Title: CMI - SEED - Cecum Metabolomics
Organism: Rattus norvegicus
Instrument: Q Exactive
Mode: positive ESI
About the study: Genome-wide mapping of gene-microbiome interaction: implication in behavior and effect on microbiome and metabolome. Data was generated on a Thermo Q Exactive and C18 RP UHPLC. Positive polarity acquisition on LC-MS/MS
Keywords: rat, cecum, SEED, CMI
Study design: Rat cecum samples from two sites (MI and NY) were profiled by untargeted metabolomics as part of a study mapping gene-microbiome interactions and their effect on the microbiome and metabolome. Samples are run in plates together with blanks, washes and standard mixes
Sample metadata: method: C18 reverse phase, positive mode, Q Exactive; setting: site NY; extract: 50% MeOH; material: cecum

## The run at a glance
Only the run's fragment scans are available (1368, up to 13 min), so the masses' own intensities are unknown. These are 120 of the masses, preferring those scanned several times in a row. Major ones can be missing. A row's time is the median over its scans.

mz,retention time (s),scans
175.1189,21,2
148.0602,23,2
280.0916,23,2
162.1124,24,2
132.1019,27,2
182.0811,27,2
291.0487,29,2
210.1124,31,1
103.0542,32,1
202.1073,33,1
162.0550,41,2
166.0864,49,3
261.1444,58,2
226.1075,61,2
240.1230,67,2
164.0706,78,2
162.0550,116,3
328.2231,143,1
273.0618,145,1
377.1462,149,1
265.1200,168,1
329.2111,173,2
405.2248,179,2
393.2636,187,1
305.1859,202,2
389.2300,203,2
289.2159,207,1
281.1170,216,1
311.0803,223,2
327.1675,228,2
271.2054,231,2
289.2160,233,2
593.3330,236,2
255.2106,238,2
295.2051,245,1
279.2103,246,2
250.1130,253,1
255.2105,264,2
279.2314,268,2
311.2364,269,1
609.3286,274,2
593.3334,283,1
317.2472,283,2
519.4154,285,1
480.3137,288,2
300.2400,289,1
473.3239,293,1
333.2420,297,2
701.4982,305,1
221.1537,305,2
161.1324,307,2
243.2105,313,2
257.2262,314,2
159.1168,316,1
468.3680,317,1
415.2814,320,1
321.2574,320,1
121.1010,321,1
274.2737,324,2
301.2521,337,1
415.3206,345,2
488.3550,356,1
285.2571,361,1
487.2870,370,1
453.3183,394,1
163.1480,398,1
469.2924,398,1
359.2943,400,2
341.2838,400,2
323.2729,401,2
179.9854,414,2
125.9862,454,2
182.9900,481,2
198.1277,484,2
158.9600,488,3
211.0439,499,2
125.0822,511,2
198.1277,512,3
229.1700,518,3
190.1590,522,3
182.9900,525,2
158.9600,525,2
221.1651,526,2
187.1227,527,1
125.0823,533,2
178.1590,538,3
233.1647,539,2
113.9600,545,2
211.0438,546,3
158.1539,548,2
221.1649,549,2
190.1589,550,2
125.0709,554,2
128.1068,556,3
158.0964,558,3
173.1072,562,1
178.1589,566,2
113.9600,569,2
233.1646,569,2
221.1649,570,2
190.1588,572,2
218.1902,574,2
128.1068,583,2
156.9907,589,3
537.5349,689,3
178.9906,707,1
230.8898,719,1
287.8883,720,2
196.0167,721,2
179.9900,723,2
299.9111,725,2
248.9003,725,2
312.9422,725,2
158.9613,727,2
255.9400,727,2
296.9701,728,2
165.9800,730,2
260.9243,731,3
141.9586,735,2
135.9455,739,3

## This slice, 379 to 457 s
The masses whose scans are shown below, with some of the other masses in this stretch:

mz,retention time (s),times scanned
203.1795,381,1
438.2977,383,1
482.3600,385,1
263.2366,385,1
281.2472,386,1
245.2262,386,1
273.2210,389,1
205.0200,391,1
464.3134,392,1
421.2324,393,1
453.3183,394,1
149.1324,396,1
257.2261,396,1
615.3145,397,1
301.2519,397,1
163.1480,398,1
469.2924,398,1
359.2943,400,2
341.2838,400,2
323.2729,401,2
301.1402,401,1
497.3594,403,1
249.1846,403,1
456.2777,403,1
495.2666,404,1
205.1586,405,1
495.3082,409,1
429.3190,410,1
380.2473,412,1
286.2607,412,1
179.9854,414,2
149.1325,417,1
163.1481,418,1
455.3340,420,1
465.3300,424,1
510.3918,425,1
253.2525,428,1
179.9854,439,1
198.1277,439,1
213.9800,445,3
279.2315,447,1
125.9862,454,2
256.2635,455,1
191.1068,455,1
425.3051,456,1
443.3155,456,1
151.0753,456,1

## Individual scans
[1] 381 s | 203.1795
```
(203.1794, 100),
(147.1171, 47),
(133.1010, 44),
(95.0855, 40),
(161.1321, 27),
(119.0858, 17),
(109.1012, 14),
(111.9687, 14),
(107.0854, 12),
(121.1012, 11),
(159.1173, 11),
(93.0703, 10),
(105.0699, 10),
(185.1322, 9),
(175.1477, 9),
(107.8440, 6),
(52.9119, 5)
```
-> Ion formula C15H23+; adduct and structure open.
Fragment ions: 93.0703: C7H9+; 95.0855: C7H11+; 105.0699: C8H9+ (C7H14 lost); 107.0854: C8H11+ (C7H12 lost); 109.1012: C8H13+ (C7H10 lost); 119.0858: C9H11+ (C6H12 lost); 121.1012: C9H13+ (C6H10 lost); 133.1010: C10H13+ (C5H10 lost); 147.1171: C11H15+ (C4H8 lost); 159.1173: C12H15+ (C3H8 lost); 161.1321: C12H17+ (C3H6 lost); 175.1477: C13H19+ (C2H4 lost); 203.1794: precursor

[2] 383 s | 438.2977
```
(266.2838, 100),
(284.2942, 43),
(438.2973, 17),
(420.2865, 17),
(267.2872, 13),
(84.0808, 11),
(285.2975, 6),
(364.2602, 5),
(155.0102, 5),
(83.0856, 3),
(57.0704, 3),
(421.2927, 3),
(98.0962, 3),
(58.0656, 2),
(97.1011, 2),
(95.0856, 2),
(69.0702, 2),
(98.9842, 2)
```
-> Lipid LPE O-16:1 (C21H44NO6P, [M+H]+), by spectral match. Belongs to ether lysophosphatidylethanolamine.
Fragment ions: 83.0856: C6H11+; 84.0808: C5H10N+; 95.0856: C7H11+; 97.1011: C7H13+; 98.0962: C6H12N+; 98.9842: H4O4P+; 155.0102: C3H8O5P+; 266.2838: C18H36N+; 284.2942: C18H38NO+; 364.2602: C18H39NO4P+ (C3H6O2 lost); 420.2865: C21H43NO5P+ (H2O lost); 438.2973: precursor

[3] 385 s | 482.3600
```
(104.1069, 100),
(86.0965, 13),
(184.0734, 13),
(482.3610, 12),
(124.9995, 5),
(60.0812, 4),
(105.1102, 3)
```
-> [M+H]+ of LPC O-16:0, C24H52NO6P; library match, given at the level the spectrum supports. Branching and the place of the chain on the backbone are not determined.
Fragment ions: 60.0812: C3H10N+; 86.0965: C5H12N+; 104.1069: C5H14NO+; 124.9995: C2H6O4P+; 184.0734: C5H15NO4P+; 482.3610: precursor

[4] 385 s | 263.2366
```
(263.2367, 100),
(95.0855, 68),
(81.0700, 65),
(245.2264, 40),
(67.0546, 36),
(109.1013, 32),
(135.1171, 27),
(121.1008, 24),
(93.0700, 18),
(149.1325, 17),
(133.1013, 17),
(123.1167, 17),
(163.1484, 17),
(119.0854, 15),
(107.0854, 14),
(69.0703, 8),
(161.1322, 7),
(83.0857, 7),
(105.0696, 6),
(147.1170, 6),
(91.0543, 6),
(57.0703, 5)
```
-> Ion formula C18H31O+; adduct and structure open.
Fragment ions: 57.0703: C4H9+; 67.0546: C5H7+; 69.0703: C5H9+; 81.0700: C6H9+; 83.0857: C6H11+; 91.0543: C7H7+; 93.0700: C7H9+; 95.0855: C7H11+; 105.0696: C8H9+; 107.0854: C8H11+; 109.1013: C8H13+; 119.0854: C9H11+; 121.1008: C9H13+; 123.1167: C9H15+; 133.1013: C10H13+; 135.1171: C10H15+; 147.1170: C11H15+; 149.1325: C11H17+; 161.1322: C12H17+; 163.1484: C12H19+; 245.2264: C18H29+ (H2O lost); 263.2367: precursor

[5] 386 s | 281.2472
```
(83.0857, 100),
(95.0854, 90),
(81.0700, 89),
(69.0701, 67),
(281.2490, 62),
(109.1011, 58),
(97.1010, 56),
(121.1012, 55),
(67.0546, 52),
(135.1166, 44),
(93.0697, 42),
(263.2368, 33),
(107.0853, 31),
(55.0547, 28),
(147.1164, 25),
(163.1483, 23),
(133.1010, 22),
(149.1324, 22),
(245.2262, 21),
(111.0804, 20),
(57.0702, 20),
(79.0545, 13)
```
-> Ion formula C18H33O2+; adduct and structure open. Likely class: Fatty Acyls.
Fragment ions: 55.0547: C4H7+; 57.0702: C4H9+; 67.0546: C5H7+; 69.0701: C5H9+; 79.0545: C6H7+; 81.0700: C6H9+; 83.0857: C6H11+; 93.0697: C7H9+; 95.0854: C7H11+; 97.1010: C7H13+; 107.0853: C8H11+; 109.1011: C8H13+; 111.0804: C7H11O+; 121.1012: C9H13+; 133.1010: C10H13+; 135.1166: C10H15+; 147.1164: C11H15+; 149.1324: C11H17+; 163.1483: C12H19+; 245.2262: C18H29+ (2 H2O lost); 263.2368: C18H31O+ (H2O lost); 281.2490: precursor

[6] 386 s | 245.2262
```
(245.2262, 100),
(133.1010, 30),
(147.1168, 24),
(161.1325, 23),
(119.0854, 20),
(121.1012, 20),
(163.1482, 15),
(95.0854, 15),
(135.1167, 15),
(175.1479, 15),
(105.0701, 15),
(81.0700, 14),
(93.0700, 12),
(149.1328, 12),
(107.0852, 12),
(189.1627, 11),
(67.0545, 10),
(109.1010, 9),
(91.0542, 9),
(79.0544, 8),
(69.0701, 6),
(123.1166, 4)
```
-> Ion formula C18H29+; adduct and structure open.
Fragment ions: 67.0545: C5H7+; 69.0701: C5H9+; 79.0544: C6H7+; 81.0700: C6H9+; 91.0542: C7H7+; 93.0700: C7H9+; 95.0854: C7H11+; 105.0701: C8H9+; 107.0852: C8H11+; 109.1010: C8H13+; 119.0854: C9H11+; 121.1012: C9H13+; 123.1166: C9H15+; 133.1010: C10H13+; 135.1167: C10H15+; 147.1168: C11H15+ (C7H14 lost); 149.1328: C11H17+ (C7H12 lost); 161.1325: C12H17+ (C6H12 lost); 163.1482: C12H19+ (C6H10 lost); 175.1479: C13H19+ (C5H10 lost); 245.2262: precursor

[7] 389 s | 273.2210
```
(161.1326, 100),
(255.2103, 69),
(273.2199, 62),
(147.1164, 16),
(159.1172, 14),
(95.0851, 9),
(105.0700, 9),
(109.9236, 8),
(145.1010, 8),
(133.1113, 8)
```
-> Ion formula C19H29O+; adduct and structure open. Likely class: Steroids and steroid derivatives.
Fragment ions: 95.0851: C7H11+; 105.0700: C8H9+; 145.1010: C11H13+; 147.1164: C11H15+; 159.1172: C12H15+; 161.1326: C12H17+; 255.2103: C19H27+ (H2O lost); 273.2199: precursor

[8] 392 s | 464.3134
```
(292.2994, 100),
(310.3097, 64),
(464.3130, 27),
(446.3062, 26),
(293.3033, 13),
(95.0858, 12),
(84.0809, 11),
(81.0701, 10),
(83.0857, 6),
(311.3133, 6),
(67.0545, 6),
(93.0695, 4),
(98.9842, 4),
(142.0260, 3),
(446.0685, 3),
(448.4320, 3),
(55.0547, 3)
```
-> Level 3: related to LPE O-16:1, with +C2H2 (+26.0157 Da). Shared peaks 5, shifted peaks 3. Ion C23H47NO6P+, neutral C23H46NO6P. Most simply C2H2 more (two carbons and a double bond), position undetermined. The link is tentative.
Fragment ions: 81.0701: C6H9+; 83.0857: C6H11+; 84.0809: C5H10N+; 95.0858: C7H11+; 98.9842: H4O4P+; 142.0260: C2H9NO4P+; 292.2994: C20H38N+; 310.3097: C20H40NO+; 464.3130: precursor

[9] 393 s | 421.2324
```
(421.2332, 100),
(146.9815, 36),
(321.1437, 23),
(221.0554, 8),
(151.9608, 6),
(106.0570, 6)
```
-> [M+Na]+ of C18H39O7P; best candidate, uncertain: Tri(butoxyethyl)phosphate, CCCCOCCOP(=O)(OCCOCCCC)OCCOCCCC. Likely class: Organic phosphoric acids and derivatives.
Fragment ions: 146.9815: C2H5NaO4P+; 221.0554: C6H15NaO5P+; 321.1437: C12H27NaO6P+; 421.2332: precursor
Ranked candidates for C18H39O7P [M+Na]+: Tri(butoxyethyl)phosphate, CCCCOCCOP(=O)(OCCOCCCC)OCCOCCCC 0.72; not listed 0.28

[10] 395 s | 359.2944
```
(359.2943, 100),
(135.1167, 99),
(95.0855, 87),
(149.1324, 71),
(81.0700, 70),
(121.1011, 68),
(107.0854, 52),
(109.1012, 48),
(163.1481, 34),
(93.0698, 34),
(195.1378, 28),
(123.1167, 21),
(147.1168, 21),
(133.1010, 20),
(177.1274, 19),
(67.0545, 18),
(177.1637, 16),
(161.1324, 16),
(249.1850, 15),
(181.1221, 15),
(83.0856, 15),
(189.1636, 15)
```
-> Neutral formula C24H40O3 ([M+H-H2O]+); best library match Lithocholic acid, SMILES CC(CCC(=O)O)C1CCC2C3CCC4CC(O)CCC4(C)C3CCC12C. Stereochemistry is not determined. Belongs to Steroids and steroid derivatives.
Fragment ions: 67.0545: C5H7+; 81.0700: C6H9+; 83.0856: C6H11+; 93.0698: C7H9+; 95.0855: C7H11+; 107.0854: C8H11+; 109.1012: C8H13+; 121.1011: C9H13+; 123.1167: C9H15+; 133.1010: C10H13+; 135.1167: C10H15+; 147.1168: C11H15+; 149.1324: C11H17+; 161.1324: C12H17+; 163.1481: C12H19+; 177.1274: C12H17O+; 177.1637: C13H21+; 181.1221: C11H17O2+; 189.1636: C14H21+; 195.1378: C12H19O2+; 249.1850: C16H25O2+; 359.2943: precursor

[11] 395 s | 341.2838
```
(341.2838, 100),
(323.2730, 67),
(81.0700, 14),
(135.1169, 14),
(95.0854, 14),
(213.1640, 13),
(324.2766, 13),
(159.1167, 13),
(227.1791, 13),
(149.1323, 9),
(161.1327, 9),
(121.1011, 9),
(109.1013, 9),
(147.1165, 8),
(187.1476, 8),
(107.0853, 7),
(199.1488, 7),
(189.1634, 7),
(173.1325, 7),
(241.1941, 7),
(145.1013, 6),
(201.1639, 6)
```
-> Elutes with scan 10, and the two masses fit one molecule, C24H40O3, as [M+H-H2O]+ there and [M+H-2H2O]+ here. The ion is then C24H37O+.
Fragment ions: 81.0700: C6H9+; 95.0854: C7H11+; 107.0853: C8H11+; 109.1013: C8H13+; 121.1011: C9H13+; 135.1169: C10H15+; 145.1013: C11H13+; 147.1165: C11H15+; 149.1323: C11H17+; 159.1167: C12H15+; 161.1327: C12H17+; 173.1325: C13H17+; 187.1476: C14H19+; 189.1634: C14H21+; 199.1488: C15H19+; 201.1639: C15H21+; 213.1640: C16H21+; 227.1791: C17H23+; 241.1941: C18H25+; 323.2730: C24H35+ (H2O lost); 341.2838: precursor
Ranked candidates: CC(CCC=O)C1CCC2C3CCC4CC(O)CCC4(C)C3=CCC12C as [M+H-H2O]+ 0.04; CC(=O)CCCC1CCC2C3CC=C4CC(O)CCC4(C)C3CCC12C as [M+H-H2O]+ 0.03; Lithocholic acid, CC(CCC(=O)O)C1CCC2C3CCC4CC(O)CCC4(C)C3CCC12C as [M+H-2H2O]+ 0.03; not listed 0.90

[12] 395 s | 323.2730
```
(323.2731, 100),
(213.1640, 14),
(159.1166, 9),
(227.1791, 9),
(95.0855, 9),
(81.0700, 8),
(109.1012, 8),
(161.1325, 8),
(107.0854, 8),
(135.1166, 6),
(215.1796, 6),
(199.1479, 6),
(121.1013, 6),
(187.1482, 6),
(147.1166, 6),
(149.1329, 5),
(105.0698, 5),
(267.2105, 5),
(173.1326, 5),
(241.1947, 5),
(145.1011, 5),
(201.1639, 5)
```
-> Ion formula C24H35+; adduct and structure open.
Fragment ions: 81.0700: C6H9+; 95.0855: C7H11+; 105.0698: C8H9+; 107.0854: C8H11+; 109.1012: C8H13+; 121.1013: C9H13+; 135.1166: C10H15+; 145.1011: C11H13+; 147.1166: C11H15+; 149.1329: C11H17+; 159.1166: C12H15+; 161.1325: C12H17+; 173.1326: C13H17+; 187.1482: C14H19+; 199.1479: C15H19+; 201.1639: C15H21+; 213.1640: C16H21+; 215.1796: C16H23+; 227.1791: C17H23+ (C7H12 lost); 241.1947: C18H25+ (C6H10 lost); 267.2105: C20H27+ (C4H8 lost); 323.2731: precursor

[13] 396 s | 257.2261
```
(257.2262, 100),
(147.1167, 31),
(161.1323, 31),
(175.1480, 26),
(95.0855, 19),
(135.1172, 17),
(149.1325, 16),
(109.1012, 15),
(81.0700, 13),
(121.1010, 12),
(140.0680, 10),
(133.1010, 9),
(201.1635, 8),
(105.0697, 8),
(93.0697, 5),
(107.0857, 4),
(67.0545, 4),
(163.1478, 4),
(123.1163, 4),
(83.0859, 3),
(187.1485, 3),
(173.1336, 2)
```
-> Ion formula C19H29+; adduct and structure open. Likely class: Steroids and steroid derivatives.
Fragment ions: 67.0545: C5H7+; 81.0700: C6H9+; 83.0859: C6H11+; 93.0697: C7H9+; 95.0855: C7H11+; 105.0697: C8H9+; 107.0857: C8H11+; 109.1012: C8H13+; 121.1010: C9H13+; 123.1163: C9H15+; 133.1010: C10H13+; 135.1172: C10H15+; 147.1167: C11H15+; 149.1325: C11H17+; 161.1323: C12H17+ (C7H12 lost); 163.1478: C12H19+ (C7H10 lost); 175.1480: C13H19+ (C6H10 lost); 187.1485: C14H19+ (C5H10 lost); 201.1635: C15H21+ (C4H8 lost); 257.2262: precursor
Ranked candidates: Androstane-3,17-diol, CC12CCC3C(CCC4CC(O)CCC43C)C1CCC2O as [M+H-2H2O]+ 0.17; CC12CCCC1C1CC=C3CC(O)CCC3(C)C1CC2 as [M+H-H2O]+ 0.09; CC12CCCC=C1CCC1C2CCC2(C)C(O)CCC12 as [M+H-H2O]+ 0.09; not listed 0.65

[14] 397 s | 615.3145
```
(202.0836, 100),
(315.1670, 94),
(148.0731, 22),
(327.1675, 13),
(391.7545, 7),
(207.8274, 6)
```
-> Ion C33H44N4NaO6+, likely [M+Na]+ of C33H44N4O6; structure open. Likely class: Tetrapyrroles and derivatives.
Fragment ions: 148.0731: C7H11NNaO+; 202.0836: C10H13NNaO2+; 327.1675: C17H24N2NaO3+
Ranked candidates for C33H44N4O6 [M+Na]+: C=CC1=C(C)C(Cc2[nH]c(CC3=C(CCC(=O)O)C(C)C(=CC4NC(=O)C(C)C4CC)N3)c(CCC(=O)O)c2C)NC1=O 0.14; not listed 0.86

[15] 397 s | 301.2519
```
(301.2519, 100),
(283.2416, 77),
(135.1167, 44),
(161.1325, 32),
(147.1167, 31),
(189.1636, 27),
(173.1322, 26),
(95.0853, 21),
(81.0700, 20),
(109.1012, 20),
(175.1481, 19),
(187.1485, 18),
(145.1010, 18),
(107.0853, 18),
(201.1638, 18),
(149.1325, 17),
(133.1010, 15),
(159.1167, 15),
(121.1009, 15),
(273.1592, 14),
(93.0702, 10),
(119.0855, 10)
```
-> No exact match. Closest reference: 2-Androstenone, CC12CCC3C(CCC4CC=CCC43C)C1CCC2=O ([M+H]+ 273.2213), shifted by +28.0313 (+C2H4). 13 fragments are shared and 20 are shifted. That gives C21H32O ([M+H]+). The scaffold is a hypothesis.
Fragment ions: 81.0700: C6H9+; 93.0702: C7H9+; 95.0853: C7H11+; 107.0853: C8H11+; 109.1012: C8H13+; 119.0855: C9H11+; 121.1009: C9H13+; 133.1010: C10H13+; 135.1167: C10H15+; 145.1010: C11H13+; 147.1167: C11H15+; 149.1325: C11H17+; 159.1167: C12H15+; 161.1325: C12H17+; 173.1322: C13H17+; 175.1481: C13H19+; 187.1485: C14H19+; 189.1636: C14H21+; 201.1638: C15H21+; 283.2416: C21H31+ (H2O lost); 301.2519: precursor

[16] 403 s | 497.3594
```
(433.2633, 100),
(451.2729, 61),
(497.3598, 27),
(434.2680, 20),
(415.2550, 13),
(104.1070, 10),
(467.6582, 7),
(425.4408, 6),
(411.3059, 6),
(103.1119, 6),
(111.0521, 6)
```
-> Ion formula probably C30H50NaO4+. A better scan would help confirm this. Some main peaks are unassigned, so the spectrum may be mixed.

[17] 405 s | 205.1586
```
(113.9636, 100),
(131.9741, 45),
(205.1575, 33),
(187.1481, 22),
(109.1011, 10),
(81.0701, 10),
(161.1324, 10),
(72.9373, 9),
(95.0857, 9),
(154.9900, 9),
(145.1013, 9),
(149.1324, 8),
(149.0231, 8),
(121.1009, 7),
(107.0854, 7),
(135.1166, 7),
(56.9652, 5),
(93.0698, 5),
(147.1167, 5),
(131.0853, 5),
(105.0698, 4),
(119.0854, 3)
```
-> Ion formula C14H21O+; adduct and structure open. Some main peaks are unassigned, so the spectrum may be mixed.

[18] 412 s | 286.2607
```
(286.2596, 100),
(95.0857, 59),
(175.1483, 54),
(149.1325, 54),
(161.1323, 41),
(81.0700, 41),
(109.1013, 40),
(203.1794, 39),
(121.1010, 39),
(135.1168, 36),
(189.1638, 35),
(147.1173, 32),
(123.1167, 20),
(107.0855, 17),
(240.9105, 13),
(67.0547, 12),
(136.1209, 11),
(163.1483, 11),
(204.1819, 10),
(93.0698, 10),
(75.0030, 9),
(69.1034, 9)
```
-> Fragments with one fitting formula: 81.0700 C6H9+, 67.0547 C5H7+.

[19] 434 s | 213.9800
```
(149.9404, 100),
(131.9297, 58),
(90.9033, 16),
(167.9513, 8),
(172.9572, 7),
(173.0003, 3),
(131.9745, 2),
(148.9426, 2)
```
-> Reads as inorganic or metal-containing ion.

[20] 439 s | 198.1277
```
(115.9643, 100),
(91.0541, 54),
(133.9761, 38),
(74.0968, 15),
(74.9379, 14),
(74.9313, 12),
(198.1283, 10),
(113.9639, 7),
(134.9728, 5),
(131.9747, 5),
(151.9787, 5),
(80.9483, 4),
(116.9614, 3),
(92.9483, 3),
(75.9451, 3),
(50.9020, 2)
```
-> Ion formula C14H16N+; adduct and structure open. Some main peaks are unassigned, so the spectrum may be mixed.

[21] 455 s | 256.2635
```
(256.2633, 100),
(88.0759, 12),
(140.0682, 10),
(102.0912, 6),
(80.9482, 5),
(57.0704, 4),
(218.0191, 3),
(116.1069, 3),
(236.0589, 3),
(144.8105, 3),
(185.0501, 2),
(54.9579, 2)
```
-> Ion formula C16H34NO+; adduct and structure open. A better scan would help confirm this.

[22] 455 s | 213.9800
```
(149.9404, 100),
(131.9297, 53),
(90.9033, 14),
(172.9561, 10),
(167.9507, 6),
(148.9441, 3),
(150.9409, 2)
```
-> Reads as inorganic or metal-containing ion.

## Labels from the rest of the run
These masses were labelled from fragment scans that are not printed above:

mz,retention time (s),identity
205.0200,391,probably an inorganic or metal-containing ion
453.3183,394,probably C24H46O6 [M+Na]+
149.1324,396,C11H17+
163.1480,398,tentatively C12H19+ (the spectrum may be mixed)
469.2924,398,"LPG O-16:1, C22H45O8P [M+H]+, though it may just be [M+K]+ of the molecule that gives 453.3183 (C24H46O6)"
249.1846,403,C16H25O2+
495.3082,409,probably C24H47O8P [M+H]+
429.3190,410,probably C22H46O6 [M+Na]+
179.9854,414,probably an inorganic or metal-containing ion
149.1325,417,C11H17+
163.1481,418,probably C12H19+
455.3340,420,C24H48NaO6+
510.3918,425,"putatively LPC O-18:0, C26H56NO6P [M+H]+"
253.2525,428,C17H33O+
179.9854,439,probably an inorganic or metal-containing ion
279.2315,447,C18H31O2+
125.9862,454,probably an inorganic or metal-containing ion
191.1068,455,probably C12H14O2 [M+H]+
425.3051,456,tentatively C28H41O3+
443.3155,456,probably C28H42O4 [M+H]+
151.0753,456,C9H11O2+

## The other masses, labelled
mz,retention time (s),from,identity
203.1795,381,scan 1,C15H23+
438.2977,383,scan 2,"putatively LPE O-16:1, C21H44NO6P [M+H]+"
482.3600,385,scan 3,"putatively LPC O-16:0, C24H52NO6P [M+H]+"
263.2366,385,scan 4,C18H31O+
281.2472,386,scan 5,C18H33O2+
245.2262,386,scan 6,C18H29+
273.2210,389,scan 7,C19H29O+
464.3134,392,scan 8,C23H47NO6P+
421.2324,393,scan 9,"tentatively Tri(butoxyethyl)phosphate, C18H39O7P [M+Na]+, usually a lab contaminant"
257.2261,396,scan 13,C19H29+
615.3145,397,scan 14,probably C33H44N4O6 [M+Na]+
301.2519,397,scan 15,probably C21H32O [M+H]+
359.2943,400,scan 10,"putatively Lithocholic acid, C24H40O3 [M+H-H2O]+"
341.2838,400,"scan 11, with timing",probably [M+H-2H2O]+ of the molecule that gives 359.2943 (putatively Lithocholic acid)
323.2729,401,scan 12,C24H35+
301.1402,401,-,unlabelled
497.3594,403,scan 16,tentatively C30H50NaO4+ (the spectrum may be mixed)
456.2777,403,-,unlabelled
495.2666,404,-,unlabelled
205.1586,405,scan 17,probably C14H21O+ (the spectrum may be mixed)
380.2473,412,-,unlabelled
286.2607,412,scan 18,unlabelled
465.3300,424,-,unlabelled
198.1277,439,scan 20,probably C14H16N+ (the spectrum may be mixed)
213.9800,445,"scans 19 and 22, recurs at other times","probably an inorganic or metal-containing ion (perhaps background, or a peak's tail)"
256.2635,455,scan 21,probably C16H34NO+

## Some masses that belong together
- At 400 s, 2 masses probably come from one molecule, putatively Lithocholic acid (C24H40O3): 359.2943 [M+H-H2O]+ and 341.2838 [M+H-2H2O]+.